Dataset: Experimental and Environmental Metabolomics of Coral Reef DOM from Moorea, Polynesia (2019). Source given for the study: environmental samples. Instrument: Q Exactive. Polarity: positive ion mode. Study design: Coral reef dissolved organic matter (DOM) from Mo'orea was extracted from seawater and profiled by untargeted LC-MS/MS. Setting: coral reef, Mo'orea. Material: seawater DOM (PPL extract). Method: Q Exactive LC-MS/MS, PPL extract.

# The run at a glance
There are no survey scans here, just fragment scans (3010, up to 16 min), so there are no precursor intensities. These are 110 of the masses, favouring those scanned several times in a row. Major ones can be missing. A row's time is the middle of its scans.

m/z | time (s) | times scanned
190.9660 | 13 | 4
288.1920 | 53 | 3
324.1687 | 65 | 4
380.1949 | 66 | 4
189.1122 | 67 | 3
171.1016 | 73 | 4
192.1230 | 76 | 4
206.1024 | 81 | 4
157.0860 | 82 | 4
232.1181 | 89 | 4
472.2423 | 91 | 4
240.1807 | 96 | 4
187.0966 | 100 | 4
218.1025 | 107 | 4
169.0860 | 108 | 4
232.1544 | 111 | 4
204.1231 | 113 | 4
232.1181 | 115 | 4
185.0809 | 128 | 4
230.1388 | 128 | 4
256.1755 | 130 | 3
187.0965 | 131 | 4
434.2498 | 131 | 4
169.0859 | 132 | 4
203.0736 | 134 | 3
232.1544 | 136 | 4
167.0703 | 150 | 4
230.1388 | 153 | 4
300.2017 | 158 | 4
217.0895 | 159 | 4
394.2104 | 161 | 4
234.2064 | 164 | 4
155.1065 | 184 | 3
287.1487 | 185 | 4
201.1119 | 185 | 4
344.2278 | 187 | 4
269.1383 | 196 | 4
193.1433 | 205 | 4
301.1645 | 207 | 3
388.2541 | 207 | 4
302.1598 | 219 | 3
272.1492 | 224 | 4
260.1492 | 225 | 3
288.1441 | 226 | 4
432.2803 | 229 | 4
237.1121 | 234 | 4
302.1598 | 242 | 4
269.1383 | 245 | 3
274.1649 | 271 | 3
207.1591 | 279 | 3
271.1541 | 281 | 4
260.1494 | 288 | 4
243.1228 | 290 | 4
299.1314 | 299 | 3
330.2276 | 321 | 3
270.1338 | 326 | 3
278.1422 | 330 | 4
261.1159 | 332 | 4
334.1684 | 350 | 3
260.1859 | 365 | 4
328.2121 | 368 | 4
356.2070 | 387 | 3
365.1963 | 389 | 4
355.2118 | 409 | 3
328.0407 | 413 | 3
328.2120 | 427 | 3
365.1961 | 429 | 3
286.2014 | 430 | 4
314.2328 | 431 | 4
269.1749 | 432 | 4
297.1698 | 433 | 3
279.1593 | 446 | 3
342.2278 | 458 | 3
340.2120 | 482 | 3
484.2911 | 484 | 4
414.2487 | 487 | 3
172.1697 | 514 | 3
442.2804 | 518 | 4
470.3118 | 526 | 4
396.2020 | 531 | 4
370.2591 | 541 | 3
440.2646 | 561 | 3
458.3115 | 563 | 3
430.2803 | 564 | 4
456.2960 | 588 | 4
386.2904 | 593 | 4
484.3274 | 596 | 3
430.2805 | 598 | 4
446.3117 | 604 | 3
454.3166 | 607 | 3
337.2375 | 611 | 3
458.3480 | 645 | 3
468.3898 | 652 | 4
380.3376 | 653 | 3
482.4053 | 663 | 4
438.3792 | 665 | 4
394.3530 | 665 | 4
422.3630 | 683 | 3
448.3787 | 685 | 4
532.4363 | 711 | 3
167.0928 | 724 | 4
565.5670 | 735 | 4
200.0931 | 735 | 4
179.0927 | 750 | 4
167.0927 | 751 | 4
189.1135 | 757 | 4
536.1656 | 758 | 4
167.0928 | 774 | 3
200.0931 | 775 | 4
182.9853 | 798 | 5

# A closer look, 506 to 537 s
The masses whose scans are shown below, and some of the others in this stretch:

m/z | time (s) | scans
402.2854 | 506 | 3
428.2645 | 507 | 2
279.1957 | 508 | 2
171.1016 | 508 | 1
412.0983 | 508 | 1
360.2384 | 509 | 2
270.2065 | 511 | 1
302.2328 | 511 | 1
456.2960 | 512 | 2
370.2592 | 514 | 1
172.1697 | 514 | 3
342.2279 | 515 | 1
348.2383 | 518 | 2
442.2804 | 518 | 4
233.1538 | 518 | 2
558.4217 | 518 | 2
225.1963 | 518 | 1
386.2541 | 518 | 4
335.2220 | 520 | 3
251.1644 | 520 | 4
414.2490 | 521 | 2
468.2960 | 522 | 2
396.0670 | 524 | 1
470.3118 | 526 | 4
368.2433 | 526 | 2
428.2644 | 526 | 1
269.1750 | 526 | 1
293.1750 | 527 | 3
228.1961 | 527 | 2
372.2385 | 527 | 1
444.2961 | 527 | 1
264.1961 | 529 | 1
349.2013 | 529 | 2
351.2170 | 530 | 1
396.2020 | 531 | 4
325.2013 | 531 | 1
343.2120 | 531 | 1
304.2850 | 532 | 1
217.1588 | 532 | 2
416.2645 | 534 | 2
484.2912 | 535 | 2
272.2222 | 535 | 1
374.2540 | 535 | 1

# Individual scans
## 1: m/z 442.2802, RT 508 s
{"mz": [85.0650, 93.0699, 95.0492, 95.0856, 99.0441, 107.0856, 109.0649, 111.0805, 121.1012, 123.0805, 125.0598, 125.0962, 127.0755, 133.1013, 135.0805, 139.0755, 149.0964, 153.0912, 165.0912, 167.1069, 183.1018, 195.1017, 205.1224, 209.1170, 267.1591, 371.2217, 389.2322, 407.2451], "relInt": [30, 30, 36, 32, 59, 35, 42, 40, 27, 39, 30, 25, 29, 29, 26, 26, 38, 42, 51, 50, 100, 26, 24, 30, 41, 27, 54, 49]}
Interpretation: Ion C23H40NO7+, likely [M+NH4]+ of C23H36O7; structure open. Confidence 0.95.
Peak formulas, by exact mass:
  85.0650 C5H9O+
  93.0699 C7H9+
  95.0492 C6H7O+
  95.0856 C7H11+
  99.0441 C5H7O2+
  107.0856 C8H11+
  109.0649 C7H9O+
  111.0805 C7H11O+
  125.0962 C8H13O+
  127.0755 C7H11O2+
  139.0755 C8H11O2+
  153.0912 C9H13O2+
  183.1018 C10H15O3+
  195.1017 C11H15O3+
  205.1224 C13H17O2+
  209.1170 C12H17O3+
  267.1591 C15H23O4+
  371.2217 C23H31O4+
  389.2322 C23H33O5+

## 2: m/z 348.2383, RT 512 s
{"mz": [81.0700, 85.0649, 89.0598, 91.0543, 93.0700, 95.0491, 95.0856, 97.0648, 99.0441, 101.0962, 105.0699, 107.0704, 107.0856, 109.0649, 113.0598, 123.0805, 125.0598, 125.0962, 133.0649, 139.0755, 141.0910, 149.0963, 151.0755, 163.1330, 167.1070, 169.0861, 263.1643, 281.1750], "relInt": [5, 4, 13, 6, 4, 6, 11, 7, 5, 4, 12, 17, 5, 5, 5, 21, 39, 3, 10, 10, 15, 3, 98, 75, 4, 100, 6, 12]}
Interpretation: Ion C17H34NO6+, likely [M+NH4]+ of C17H30O6; structure open. Confidence 0.98.
Peak formulas, by exact mass:
  81.0700 C6H9+
  85.0649 C5H9O+
  89.0598 C4H9O2+
  91.0543 C7H7+
  93.0700 C7H9+
  95.0491 C6H7O+
  95.0856 C7H11+
  97.0648 C6H9O+
  99.0441 C5H7O2+
  101.0962 C6H13O+
  105.0699 C8H9+
  107.0704 C4H11O3+
  107.0856 C8H11+
  109.0649 C7H9O+
  113.0598 C6H9O2+
  133.0649 C9H9O+
  139.0755 C8H11O2+
  141.0910 C8H13O2+
  151.0755 C9H11O2+
  163.1330 C8H19O3+
  169.0861 C9H13O3+
  263.1643 C16H23O3+
  281.1750 C16H25O4+

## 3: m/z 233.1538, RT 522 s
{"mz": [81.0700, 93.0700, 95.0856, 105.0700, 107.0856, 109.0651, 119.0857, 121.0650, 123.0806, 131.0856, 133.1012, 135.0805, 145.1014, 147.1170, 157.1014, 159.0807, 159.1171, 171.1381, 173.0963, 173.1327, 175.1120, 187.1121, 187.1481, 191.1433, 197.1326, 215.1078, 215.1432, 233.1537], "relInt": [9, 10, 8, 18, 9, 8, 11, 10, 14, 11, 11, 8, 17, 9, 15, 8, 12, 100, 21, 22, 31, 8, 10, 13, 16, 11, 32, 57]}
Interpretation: The ion is C15H21O2+. Confidence 1.00.
Peak formulas, by exact mass:
  81.0700 C6H9+
  93.0700 C7H9+
  95.0856 C7H11+
  105.0700 C8H9+
  107.0856 C8H11+
  109.0651 C7H9O+
  119.0857 C9H11+
  121.0650 C8H9O+
  131.0856 C10H11+
  145.1014 C11H13+
  147.1170 C11H15+
  157.1014 C12H13+
  159.0807 C11H11O+
  159.1171 C12H15+
  173.0963 C12H13O+
  173.1327 C13H17+
  175.1120 C12H15O+
  187.1121 C13H15O+
  187.1481 C14H19+
  191.1433 C13H19O+
  197.1326 C15H17+
  215.1432 C15H19O+
  233.1537 C15H21O2+ precursor

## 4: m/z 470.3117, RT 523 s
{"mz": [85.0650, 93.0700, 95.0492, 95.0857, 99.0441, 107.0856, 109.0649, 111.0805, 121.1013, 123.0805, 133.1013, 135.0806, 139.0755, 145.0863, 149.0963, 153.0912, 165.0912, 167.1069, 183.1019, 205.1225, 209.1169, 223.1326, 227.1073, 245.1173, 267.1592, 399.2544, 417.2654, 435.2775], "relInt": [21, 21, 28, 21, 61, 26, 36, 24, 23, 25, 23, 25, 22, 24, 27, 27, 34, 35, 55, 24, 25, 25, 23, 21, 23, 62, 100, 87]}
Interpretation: Ion C25H44NO7+, likely [M+NH4]+ of C25H40O7; structure open. Confidence 0.90.
Peak formulas, by exact mass:
  85.0650 C5H9O+
  93.0700 C7H9+
  95.0492 C6H7O+
  95.0857 C7H11+
  99.0441 C5H7O2+
  107.0856 C8H11+
  109.0649 C7H9O+
  111.0805 C7H11O+
  139.0755 C8H11O2+
  145.0863 C7H13O3+
  153.0912 C9H13O2+
  183.1019 C10H15O3+
  205.1225 C13H17O2+
  209.1169 C12H17O3+
  223.1326 C13H19O3+
  227.1073 C15H15O2+
  245.1173 C15H17O3+
  267.1592 C15H23O4+
  399.2544 C25H35O4+

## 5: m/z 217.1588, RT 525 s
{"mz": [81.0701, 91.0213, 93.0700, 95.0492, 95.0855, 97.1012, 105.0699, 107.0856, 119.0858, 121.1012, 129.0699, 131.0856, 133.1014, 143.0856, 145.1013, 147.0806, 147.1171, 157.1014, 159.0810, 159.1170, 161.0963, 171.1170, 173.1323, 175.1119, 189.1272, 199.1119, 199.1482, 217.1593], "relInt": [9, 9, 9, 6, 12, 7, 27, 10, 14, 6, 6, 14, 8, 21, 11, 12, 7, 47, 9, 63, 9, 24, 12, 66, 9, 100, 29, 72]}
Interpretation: The ion is C15H21O+. Confidence 0.97.
Peak formulas, by exact mass:
  81.0701 C6H9+
  93.0700 C7H9+
  95.0492 C6H7O+
  95.0855 C7H11+
  97.1012 C7H13+
  105.0699 C8H9+
  107.0856 C8H11+
  119.0858 C9H11+
  129.0699 C10H9+
  131.0856 C10H11+
  143.0856 C11H11+
  145.1013 C11H13+
  147.0806 C10H11O+
  147.1171 C11H15+
  157.1014 C12H13+
  159.0810 C11H11O+
  159.1170 C12H15+
  161.0963 C11H13O+
  171.1170 C13H15+
  173.1323 C13H17+
  175.1119 C12H15O+
  189.1272 C13H17O+
  199.1482 C15H19+
  217.1593 C15H21O+ precursor

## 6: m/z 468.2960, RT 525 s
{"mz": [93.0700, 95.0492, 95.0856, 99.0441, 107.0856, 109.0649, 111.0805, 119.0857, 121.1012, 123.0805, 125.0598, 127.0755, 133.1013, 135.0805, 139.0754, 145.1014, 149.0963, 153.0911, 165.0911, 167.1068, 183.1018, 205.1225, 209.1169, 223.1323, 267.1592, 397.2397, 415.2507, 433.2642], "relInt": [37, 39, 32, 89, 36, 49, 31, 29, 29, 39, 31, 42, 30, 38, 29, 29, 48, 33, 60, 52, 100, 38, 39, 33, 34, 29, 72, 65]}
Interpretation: Ion C25H42NO7+, likely [M+NH4]+ of C25H38O7; structure open. Confidence 0.88.
Peak formulas, by exact mass:
  93.0700 C7H9+
  95.0492 C6H7O+
  95.0856 C7H11+
  99.0441 C5H7O2+
  107.0856 C8H11+
  109.0649 C7H9O+
  111.0805 C7H11O+
  119.0857 C9H11+
  127.0755 C7H11O2+
  139.0754 C8H11O2+
  145.1014 C11H13+
  153.0911 C9H13O2+
  183.1018 C10H15O3+
  205.1225 C13H17O2+
  209.1169 C12H17O3+
  223.1323 C13H19O3+
  267.1592 C15H23O4+

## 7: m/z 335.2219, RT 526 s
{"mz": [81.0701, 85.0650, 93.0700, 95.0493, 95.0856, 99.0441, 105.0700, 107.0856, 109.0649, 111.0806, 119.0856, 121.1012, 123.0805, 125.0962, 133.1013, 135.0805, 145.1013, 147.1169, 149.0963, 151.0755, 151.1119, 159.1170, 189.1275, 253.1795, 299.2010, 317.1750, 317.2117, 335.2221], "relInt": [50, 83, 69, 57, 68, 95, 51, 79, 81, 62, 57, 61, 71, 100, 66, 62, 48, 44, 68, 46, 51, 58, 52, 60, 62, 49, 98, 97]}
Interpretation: Ion C20H31O4+, likely [M+H]+ of C20H30O4; structure open. Confidence 0.71.
Peak formulas, by exact mass:
  81.0701 C6H9+
  85.0650 C5H9O+
  93.0700 C7H9+
  95.0493 C6H7O+
  95.0856 C7H11+
  99.0441 C5H7O2+
  105.0700 C8H9+
  107.0856 C8H11+
  109.0649 C7H9O+
  111.0806 C7H11O+
  119.0856 C9H11+
  125.0962 C8H13O+
  145.1013 C11H13+
  147.1169 C11H15+
  151.0755 C9H11O2+
  151.1119 C10H15O+
  159.1170 C12H15+
  189.1275 C13H17O+
  253.1795 C15H25O3+
  299.2010 C20H27O2+
  317.2117 C20H29O3+
  335.2221 C20H31O4+ precursor

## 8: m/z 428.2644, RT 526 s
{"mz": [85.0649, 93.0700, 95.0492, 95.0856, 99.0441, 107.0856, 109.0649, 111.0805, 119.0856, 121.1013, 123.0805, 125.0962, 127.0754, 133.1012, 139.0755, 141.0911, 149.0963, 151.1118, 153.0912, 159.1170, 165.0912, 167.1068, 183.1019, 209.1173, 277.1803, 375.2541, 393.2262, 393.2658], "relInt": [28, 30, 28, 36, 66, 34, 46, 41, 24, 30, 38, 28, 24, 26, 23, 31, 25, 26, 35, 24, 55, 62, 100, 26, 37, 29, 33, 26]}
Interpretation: Ion C22H38NO7+, likely [M+NH4]+ of C22H34O7; structure open. Confidence 0.95.
Peak formulas, by exact mass:
  85.0649 C5H9O+
  93.0700 C7H9+
  95.0492 C6H7O+
  95.0856 C7H11+
  99.0441 C5H7O2+
  107.0856 C8H11+
  109.0649 C7H9O+
  111.0805 C7H11O+
  119.0856 C9H11+
  125.0962 C8H13O+
  127.0754 C7H11O2+
  139.0755 C8H11O2+
  141.0911 C8H13O2+
  151.1118 C10H15O+
  153.0912 C9H13O2+
  159.1170 C12H15+
  183.1019 C10H15O3+
  209.1173 C12H17O3+
  277.1803 C17H25O3+

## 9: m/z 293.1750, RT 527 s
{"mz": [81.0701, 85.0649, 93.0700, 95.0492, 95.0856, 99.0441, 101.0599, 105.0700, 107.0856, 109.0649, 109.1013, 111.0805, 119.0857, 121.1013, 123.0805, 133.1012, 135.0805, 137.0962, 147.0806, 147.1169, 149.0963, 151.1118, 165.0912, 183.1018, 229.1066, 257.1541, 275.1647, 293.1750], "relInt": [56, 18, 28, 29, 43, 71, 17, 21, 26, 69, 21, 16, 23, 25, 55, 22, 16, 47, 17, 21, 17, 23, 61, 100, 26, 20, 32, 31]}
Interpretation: The ion is C17H25O4+. Confidence 0.98.
Peak formulas, by exact mass:
  81.0701 C6H9+
  85.0649 C5H9O+
  93.0700 C7H9+
  95.0492 C6H7O+
  95.0856 C7H11+
  99.0441 C5H7O2+
  101.0599 C5H9O2+
  105.0700 C8H9+
  107.0856 C8H11+
  109.0649 C7H9O+
  109.1013 C8H13+
  111.0805 C7H11O+
  119.0857 C9H11+
  137.0962 C9H13O+
  147.0806 C10H11O+
  147.1169 C11H15+
  151.1118 C10H15O+
  183.1018 C10H15O3+
  257.1541 C17H21O2+
  275.1647 C17H23O3+
  293.1750 C17H25O4+ precursor

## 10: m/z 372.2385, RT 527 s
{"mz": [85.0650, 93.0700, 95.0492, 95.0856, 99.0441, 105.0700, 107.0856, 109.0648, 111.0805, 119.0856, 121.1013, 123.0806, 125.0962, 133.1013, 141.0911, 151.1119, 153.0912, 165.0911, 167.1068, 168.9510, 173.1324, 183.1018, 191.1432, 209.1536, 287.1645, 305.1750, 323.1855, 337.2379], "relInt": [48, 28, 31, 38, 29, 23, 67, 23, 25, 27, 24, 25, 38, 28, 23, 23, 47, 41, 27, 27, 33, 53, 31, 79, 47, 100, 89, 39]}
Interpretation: Ion C19H34NO6+, likely [M+NH4]+ of C19H30O6; structure open. Confidence 0.97.
Peak formulas, by exact mass:
  85.0650 C5H9O+
  93.0700 C7H9+
  95.0492 C6H7O+
  95.0856 C7H11+
  99.0441 C5H7O2+
  105.0700 C8H9+
  107.0856 C8H11+
  109.0648 C7H9O+
  111.0805 C7H11O+
  119.0856 C9H11+
  125.0962 C8H13O+
  141.0911 C8H13O2+
  151.1119 C10H15O+
  153.0912 C9H13O2+
  173.1324 C13H17+
  183.1018 C10H15O3+
  191.1432 C13H19O+
  209.1536 C13H21O2+
  287.1645 C18H23O3+
  305.1750 C18H25O4+
  323.1855 C18H27O5+

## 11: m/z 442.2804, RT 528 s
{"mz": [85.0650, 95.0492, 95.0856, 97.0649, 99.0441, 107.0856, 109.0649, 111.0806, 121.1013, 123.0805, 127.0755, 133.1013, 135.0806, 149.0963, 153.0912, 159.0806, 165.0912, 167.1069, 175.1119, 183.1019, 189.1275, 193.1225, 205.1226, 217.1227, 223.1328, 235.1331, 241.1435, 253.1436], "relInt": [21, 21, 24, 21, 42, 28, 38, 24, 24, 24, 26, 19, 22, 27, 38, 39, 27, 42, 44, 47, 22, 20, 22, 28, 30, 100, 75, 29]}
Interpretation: Ion C23H40NO7+, likely [M+NH4]+ of C23H36O7; structure open. Confidence 0.97.
Peak formulas, by exact mass:
  85.0650 C5H9O+
  95.0492 C6H7O+
  95.0856 C7H11+
  97.0649 C6H9O+
  99.0441 C5H7O2+
  107.0856 C8H11+
  109.0649 C7H9O+
  111.0806 C7H11O+
  127.0755 C7H11O2+
  153.0912 C9H13O2+
  159.0806 C11H11O+
  175.1119 C12H15O+
  183.1019 C10H15O3+
  189.1275 C13H17O+
  193.1225 C12H17O2+
  205.1226 C13H17O2+
  217.1227 C14H17O2+
  223.1328 C13H19O3+
  235.1331 C14H19O3+
  241.1435 C13H21O4+
  253.1436 C14H21O4+

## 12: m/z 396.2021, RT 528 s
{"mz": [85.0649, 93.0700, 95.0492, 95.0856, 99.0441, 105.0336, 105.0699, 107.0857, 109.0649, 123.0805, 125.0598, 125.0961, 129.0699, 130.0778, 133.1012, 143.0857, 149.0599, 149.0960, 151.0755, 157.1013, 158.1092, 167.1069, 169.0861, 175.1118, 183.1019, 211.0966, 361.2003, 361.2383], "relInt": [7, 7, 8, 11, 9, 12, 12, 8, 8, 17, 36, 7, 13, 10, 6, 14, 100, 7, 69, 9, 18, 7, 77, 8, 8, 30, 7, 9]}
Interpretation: Ion C20H30NO7+, likely [M+NH4]+ of C20H26O7; structure open. Confidence 0.96.
Peak formulas, by exact mass:
  85.0649 C5H9O+
  93.0700 C7H9+
  95.0492 C6H7O+
  95.0856 C7H11+
  99.0441 C5H7O2+
  105.0336 C7H5O+
  105.0699 C8H9+
  107.0857 C8H11+
  109.0649 C7H9O+
  125.0961 C8H13O+
  129.0699 C10H9+
  143.0857 C11H11+
  149.0599 C9H9O2+
  151.0755 C9H11O2+
  157.1013 C12H13+
  158.1092 C12H14+•
  169.0861 C9H13O3+
  175.1118 C12H15O+
  183.1019 C10H15O3+
  211.0966 C11H15O4+

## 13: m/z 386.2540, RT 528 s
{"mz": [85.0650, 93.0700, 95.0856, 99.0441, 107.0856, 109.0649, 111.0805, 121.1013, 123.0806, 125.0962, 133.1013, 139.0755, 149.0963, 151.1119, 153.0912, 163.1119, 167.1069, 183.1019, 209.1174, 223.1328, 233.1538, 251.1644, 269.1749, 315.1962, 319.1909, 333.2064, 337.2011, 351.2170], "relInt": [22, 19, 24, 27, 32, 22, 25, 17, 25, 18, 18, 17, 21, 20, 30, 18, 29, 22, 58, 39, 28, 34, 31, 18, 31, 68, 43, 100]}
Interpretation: Ion C20H36NO6+, likely [M+NH4]+ of C20H32O6; structure open. Confidence 0.98.
Peak formulas, by exact mass:
  85.0650 C5H9O+
  93.0700 C7H9+
  95.0856 C7H11+
  99.0441 C5H7O2+
  107.0856 C8H11+
  109.0649 C7H9O+
  111.0805 C7H11O+
  125.0962 C8H13O+
  139.0755 C8H11O2+
  151.1119 C10H15O+
  153.0912 C9H13O2+
  163.1119 C11H15O+
  183.1019 C10H15O3+
  209.1174 C12H17O3+
  223.1328 C13H19O3+
  251.1644 C15H23O3+
  269.1749 C15H25O4+
  315.1962 C20H27O3+
  319.1909 C19H27O4+
  333.2064 C20H29O4+
  337.2011 C19H29O5+
  351.2170 C20H31O5+

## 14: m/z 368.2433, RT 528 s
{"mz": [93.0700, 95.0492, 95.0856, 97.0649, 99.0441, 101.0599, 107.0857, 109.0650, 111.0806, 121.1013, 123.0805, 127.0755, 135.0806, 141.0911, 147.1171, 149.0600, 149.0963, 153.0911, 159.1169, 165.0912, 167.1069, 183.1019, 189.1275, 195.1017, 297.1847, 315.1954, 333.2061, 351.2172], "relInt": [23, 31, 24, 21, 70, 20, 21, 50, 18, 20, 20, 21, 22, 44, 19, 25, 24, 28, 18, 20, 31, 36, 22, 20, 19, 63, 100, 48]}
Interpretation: Ion C20H34NO5+, likely [M+NH4]+ of C20H30O5; structure open. Confidence 0.98.
Peak formulas, by exact mass:
  93.0700 C7H9+
  95.0492 C6H7O+
  95.0856 C7H11+
  97.0649 C6H9O+
  99.0441 C5H7O2+
  101.0599 C5H9O2+
  107.0857 C8H11+
  109.0650 C7H9O+
  111.0806 C7H11O+
  127.0755 C7H11O2+
  141.0911 C8H13O2+
  147.1171 C11H15+
  149.0600 C9H9O2+
  153.0911 C9H13O2+
  159.1169 C12H15+
  183.1019 C10H15O3+
  189.1275 C13H17O+
  195.1017 C11H15O3+
  297.1847 C20H25O2+
  315.1954 C20H27O3+
  333.2061 C20H29O4+
  351.2172 C20H31O5+

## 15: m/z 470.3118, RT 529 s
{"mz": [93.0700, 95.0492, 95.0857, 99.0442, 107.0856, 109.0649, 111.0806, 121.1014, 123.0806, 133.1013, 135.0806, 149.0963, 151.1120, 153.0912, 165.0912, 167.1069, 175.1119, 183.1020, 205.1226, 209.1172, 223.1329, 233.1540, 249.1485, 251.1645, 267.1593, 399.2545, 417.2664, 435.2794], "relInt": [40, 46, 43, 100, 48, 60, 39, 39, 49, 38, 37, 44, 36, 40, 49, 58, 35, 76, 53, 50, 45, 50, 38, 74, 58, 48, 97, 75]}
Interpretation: Ion C25H44NO7+, likely [M+NH4]+ of C25H40O7; structure open. Confidence 0.90.
Peak formulas, by exact mass:
  93.0700 C7H9+
  95.0492 C6H7O+
  95.0857 C7H11+
  99.0442 C5H7O2+
  107.0856 C8H11+
  109.0649 C7H9O+
  111.0806 C7H11O+
  151.1120 C10H15O+
  153.0912 C9H13O2+
  175.1119 C12H15O+
  183.1020 C10H15O3+
  205.1226 C13H17O2+
  209.1172 C12H17O3+
  223.1329 C13H19O3+
  233.1540 C15H21O2+
  249.1485 C15H21O3+
  251.1645 C15H23O3+
  267.1593 C15H23O4+
  399.2545 C25H35O4+

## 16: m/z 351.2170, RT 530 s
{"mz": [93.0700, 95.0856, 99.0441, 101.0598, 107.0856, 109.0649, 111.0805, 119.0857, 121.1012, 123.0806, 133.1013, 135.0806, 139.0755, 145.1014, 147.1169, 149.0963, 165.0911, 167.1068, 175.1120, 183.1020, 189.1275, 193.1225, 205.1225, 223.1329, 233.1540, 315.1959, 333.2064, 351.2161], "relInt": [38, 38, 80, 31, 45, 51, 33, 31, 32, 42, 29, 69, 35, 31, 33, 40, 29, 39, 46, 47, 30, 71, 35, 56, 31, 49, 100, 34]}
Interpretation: The ion is C20H31O5+. Confidence 1.00.
Peak formulas, by exact mass:
  93.0700 C7H9+
  95.0856 C7H11+
  99.0441 C5H7O2+
  101.0598 C5H9O2+
  107.0856 C8H11+
  109.0649 C7H9O+
  111.0805 C7H11O+
  119.0857 C9H11+
  139.0755 C8H11O2+
  145.1014 C11H13+
  147.1169 C11H15+
  175.1120 C12H15O+
  183.1020 C10H15O3+
  189.1275 C13H17O+
  193.1225 C12H17O2+
  205.1225 C13H17O2+
  223.1329 C13H19O3+
  233.1540 C15H21O2+
  315.1959 C20H27O3+
  333.2064 C20H29O4+
  351.2161 C20H31O5+ precursor

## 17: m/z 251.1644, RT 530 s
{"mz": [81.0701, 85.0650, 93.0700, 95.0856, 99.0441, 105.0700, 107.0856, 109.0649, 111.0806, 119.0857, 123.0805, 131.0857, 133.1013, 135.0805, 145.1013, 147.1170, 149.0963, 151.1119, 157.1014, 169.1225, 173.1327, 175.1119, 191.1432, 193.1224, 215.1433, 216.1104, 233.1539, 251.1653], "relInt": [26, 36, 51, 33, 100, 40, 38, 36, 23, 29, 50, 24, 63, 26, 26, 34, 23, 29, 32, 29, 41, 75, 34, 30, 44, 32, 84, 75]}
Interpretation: The ion is C15H23O3+. Confidence 1.00.
Peak formulas, by exact mass:
  81.0701 C6H9+
  85.0650 C5H9O+
  93.0700 C7H9+
  95.0856 C7H11+
  99.0441 C5H7O2+
  105.0700 C8H9+
  107.0856 C8H11+
  109.0649 C7H9O+
  111.0806 C7H11O+
  119.0857 C9H11+
  131.0857 C10H11+
  145.1013 C11H13+
  147.1170 C11H15+
  151.1119 C10H15O+
  157.1014 C12H13+
  169.1225 C10H17O2+
  173.1327 C13H17+
  175.1119 C12H15O+
  191.1432 C13H19O+
  193.1224 C12H17O2+
  215.1433 C15H19O+
  233.1539 C15H21O2+
  251.1653 C15H23O3+ precursor

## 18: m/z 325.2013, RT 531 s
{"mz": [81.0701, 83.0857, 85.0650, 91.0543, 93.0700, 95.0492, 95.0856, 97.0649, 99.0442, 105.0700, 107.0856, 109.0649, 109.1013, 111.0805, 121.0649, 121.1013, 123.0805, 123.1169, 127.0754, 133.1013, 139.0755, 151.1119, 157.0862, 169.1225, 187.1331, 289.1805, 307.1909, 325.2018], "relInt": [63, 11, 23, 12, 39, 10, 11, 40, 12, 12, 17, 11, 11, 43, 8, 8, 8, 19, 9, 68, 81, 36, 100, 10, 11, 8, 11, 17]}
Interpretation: The ion is C18H29O5+. Confidence 1.00.
Peak formulas, by exact mass:
  81.0701 C6H9+
  83.0857 C6H11+
  85.0650 C5H9O+
  91.0543 C7H7+
  93.0700 C7H9+
  95.0492 C6H7O+
  95.0856 C7H11+
  97.0649 C6H9O+
  99.0442 C5H7O2+
  105.0700 C8H9+
  107.0856 C8H11+
  109.0649 C7H9O+
  109.1013 C8H13+
  111.0805 C7H11O+
  121.0649 C8H9O+
  123.1169 C9H15+
  127.0754 C7H11O2+
  139.0755 C8H11O2+
  151.1119 C10H15O+
  157.0862 C8H13O3+
  169.1225 C10H17O2+
  187.1331 C10H19O3+
  289.1805 C18H25O3+
  307.1909 C18H27O4+
  325.2018 C18H29O5+ precursor

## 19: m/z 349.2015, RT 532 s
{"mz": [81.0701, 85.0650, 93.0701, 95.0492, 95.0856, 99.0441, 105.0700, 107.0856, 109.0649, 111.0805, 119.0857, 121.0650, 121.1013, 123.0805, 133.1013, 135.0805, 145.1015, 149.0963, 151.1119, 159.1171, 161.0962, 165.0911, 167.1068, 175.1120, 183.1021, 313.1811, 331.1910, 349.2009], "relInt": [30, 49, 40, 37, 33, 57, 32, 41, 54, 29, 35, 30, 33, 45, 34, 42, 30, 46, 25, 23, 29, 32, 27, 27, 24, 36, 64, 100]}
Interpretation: The ion is C20H29O5+. Confidence 0.99.
Peak formulas, by exact mass:
  81.0701 C6H9+
  85.0650 C5H9O+
  93.0701 C7H9+
  95.0492 C6H7O+
  95.0856 C7H11+
  99.0441 C5H7O2+
  105.0700 C8H9+
  107.0856 C8H11+
  109.0649 C7H9O+
  111.0805 C7H11O+
  119.0857 C9H11+
  121.0650 C8H9O+
  145.1015 C11H13+
  151.1119 C10H15O+
  159.1171 C12H15+
  161.0962 C11H13O+
  175.1120 C12H15O+
  183.1021 C10H15O3+
  313.1811 C20H25O3+
  331.1910 C20H27O4+
  349.2009 C20H29O5+ precursor

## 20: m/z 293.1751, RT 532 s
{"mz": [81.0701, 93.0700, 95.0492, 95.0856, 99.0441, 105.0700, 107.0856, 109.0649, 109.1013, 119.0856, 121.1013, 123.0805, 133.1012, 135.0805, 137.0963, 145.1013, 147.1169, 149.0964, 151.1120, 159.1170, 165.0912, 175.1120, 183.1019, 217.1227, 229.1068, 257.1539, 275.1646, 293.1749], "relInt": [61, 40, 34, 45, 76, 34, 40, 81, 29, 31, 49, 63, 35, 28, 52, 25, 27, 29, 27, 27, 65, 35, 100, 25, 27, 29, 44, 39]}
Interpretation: The ion is C17H25O4+. Confidence 0.98.
Peak formulas, by exact mass:
  81.0701 C6H9+
  93.0700 C7H9+
  95.0492 C6H7O+
  95.0856 C7H11+
  99.0441 C5H7O2+
  105.0700 C8H9+
  107.0856 C8H11+
  109.0649 C7H9O+
  109.1013 C8H13+
  119.0856 C9H11+
  137.0963 C9H13O+
  145.1013 C11H13+
  147.1169 C11H15+
  151.1120 C10H15O+
  159.1170 C12H15+
  175.1120 C12H15O+
  183.1019 C10H15O3+
  217.1227 C14H17O2+
  257.1539 C17H21O2+
  275.1646 C17H23O3+
  293.1749 C17H25O4+ precursor

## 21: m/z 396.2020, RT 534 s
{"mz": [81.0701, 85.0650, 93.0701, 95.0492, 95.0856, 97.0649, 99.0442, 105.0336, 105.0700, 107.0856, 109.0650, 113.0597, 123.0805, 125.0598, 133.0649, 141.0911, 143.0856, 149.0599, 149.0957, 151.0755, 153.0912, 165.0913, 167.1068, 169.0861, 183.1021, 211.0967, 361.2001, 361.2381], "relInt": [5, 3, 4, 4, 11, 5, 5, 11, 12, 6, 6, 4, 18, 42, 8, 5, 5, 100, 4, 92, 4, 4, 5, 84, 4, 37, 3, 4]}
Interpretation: Ion C20H30NO7+, likely [M+NH4]+ of C20H26O7; structure open. Confidence 0.99.
Peak formulas, by exact mass:
  81.0701 C6H9+
  95.0492 C6H7O+
  95.0856 C7H11+
  97.0649 C6H9O+
  99.0442 C5H7O2+
  105.0336 C7H5O+
  105.0700 C8H9+
  107.0856 C8H11+
  109.0650 C7H9O+
  133.0649 C9H9O+
  141.0911 C8H13O2+
  143.0856 C11H11+
  149.0599 C9H9O2+
  151.0755 C9H11O2+
  169.0861 C9H13O3+
  211.0967 C11H15O4+

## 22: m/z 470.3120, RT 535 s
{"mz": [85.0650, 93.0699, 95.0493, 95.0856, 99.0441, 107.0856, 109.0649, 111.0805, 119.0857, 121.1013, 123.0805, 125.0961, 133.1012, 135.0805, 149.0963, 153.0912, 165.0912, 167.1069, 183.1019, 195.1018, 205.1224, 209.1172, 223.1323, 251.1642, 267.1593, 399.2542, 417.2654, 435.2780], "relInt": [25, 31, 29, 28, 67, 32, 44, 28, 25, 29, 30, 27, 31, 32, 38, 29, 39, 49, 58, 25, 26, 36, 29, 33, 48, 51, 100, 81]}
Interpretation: Ion C25H44NO7+, likely [M+NH4]+ of C25H40O7; structure open. Confidence 0.90.
Peak formulas, by exact mass:
  85.0650 C5H9O+
  93.0699 C7H9+
  95.0493 C6H7O+
  95.0856 C7H11+
  99.0441 C5H7O2+
  107.0856 C8H11+
  109.0649 C7H9O+
  111.0805 C7H11O+
  119.0857 C9H11+
  125.0961 C8H13O+
  153.0912 C9H13O2+
  183.1019 C10H15O3+
  195.1018 C11H15O3+
  205.1224 C13H17O2+
  209.1172 C12H17O3+
  223.1323 C13H19O3+
  251.1642 C15H23O3+
  267.1593 C15H23O4+
  399.2542 C25H35O4+

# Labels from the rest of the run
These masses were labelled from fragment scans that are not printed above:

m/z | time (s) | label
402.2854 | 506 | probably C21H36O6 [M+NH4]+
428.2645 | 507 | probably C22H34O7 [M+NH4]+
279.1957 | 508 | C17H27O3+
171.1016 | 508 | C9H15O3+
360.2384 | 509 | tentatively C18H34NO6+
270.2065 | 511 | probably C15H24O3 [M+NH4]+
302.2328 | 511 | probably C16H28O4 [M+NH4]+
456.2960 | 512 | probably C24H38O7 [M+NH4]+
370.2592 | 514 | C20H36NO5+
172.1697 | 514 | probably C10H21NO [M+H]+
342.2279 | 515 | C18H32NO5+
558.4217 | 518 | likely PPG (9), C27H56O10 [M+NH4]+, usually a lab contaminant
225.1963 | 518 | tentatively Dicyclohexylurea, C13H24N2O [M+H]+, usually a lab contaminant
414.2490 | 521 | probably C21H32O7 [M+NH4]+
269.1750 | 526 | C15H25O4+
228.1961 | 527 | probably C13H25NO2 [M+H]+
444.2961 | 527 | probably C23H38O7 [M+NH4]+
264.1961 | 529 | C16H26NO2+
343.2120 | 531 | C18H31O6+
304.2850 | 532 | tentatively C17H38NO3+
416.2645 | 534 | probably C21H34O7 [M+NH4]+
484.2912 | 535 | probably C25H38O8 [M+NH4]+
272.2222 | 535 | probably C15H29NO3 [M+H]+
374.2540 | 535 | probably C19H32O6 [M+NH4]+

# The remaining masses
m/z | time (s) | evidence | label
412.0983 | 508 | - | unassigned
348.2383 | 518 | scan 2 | probably C17H30O6 [M+NH4]+
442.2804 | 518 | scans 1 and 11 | probably C23H36O7 [M+NH4]+
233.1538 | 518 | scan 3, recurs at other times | C15H21O2+ (perhaps background, or a peak's tail)
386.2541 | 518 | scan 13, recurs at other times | probably C20H32O6 [M+NH4]+ (perhaps background, or a peak's tail)
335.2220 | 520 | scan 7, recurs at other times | probably C20H30O4 [M+H]+ (perhaps background, or a peak's tail)
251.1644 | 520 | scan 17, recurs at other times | C15H23O3+ (perhaps background, or a peak's tail)
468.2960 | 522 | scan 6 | probably C25H38O7 [M+NH4]+
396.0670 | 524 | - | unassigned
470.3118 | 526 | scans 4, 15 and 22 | probably C25H40O7 [M+NH4]+
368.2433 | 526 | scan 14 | probably C20H30O5 [M+NH4]+
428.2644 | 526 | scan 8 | probably C22H34O7 [M+NH4]+
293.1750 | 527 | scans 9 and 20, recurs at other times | C17H25O4+ (perhaps background, or a peak's tail)
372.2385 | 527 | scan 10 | probably C19H30O6 [M+NH4]+
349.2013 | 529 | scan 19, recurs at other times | C20H29O5+ (perhaps background, or a peak's tail)
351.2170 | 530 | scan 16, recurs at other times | C20H31O5+ (perhaps background, or a peak's tail)
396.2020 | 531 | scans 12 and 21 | probably C20H26O7 [M+NH4]+
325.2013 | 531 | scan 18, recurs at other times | C18H29O5+ (perhaps background, or a peak's tail)
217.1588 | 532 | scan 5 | C15H21O+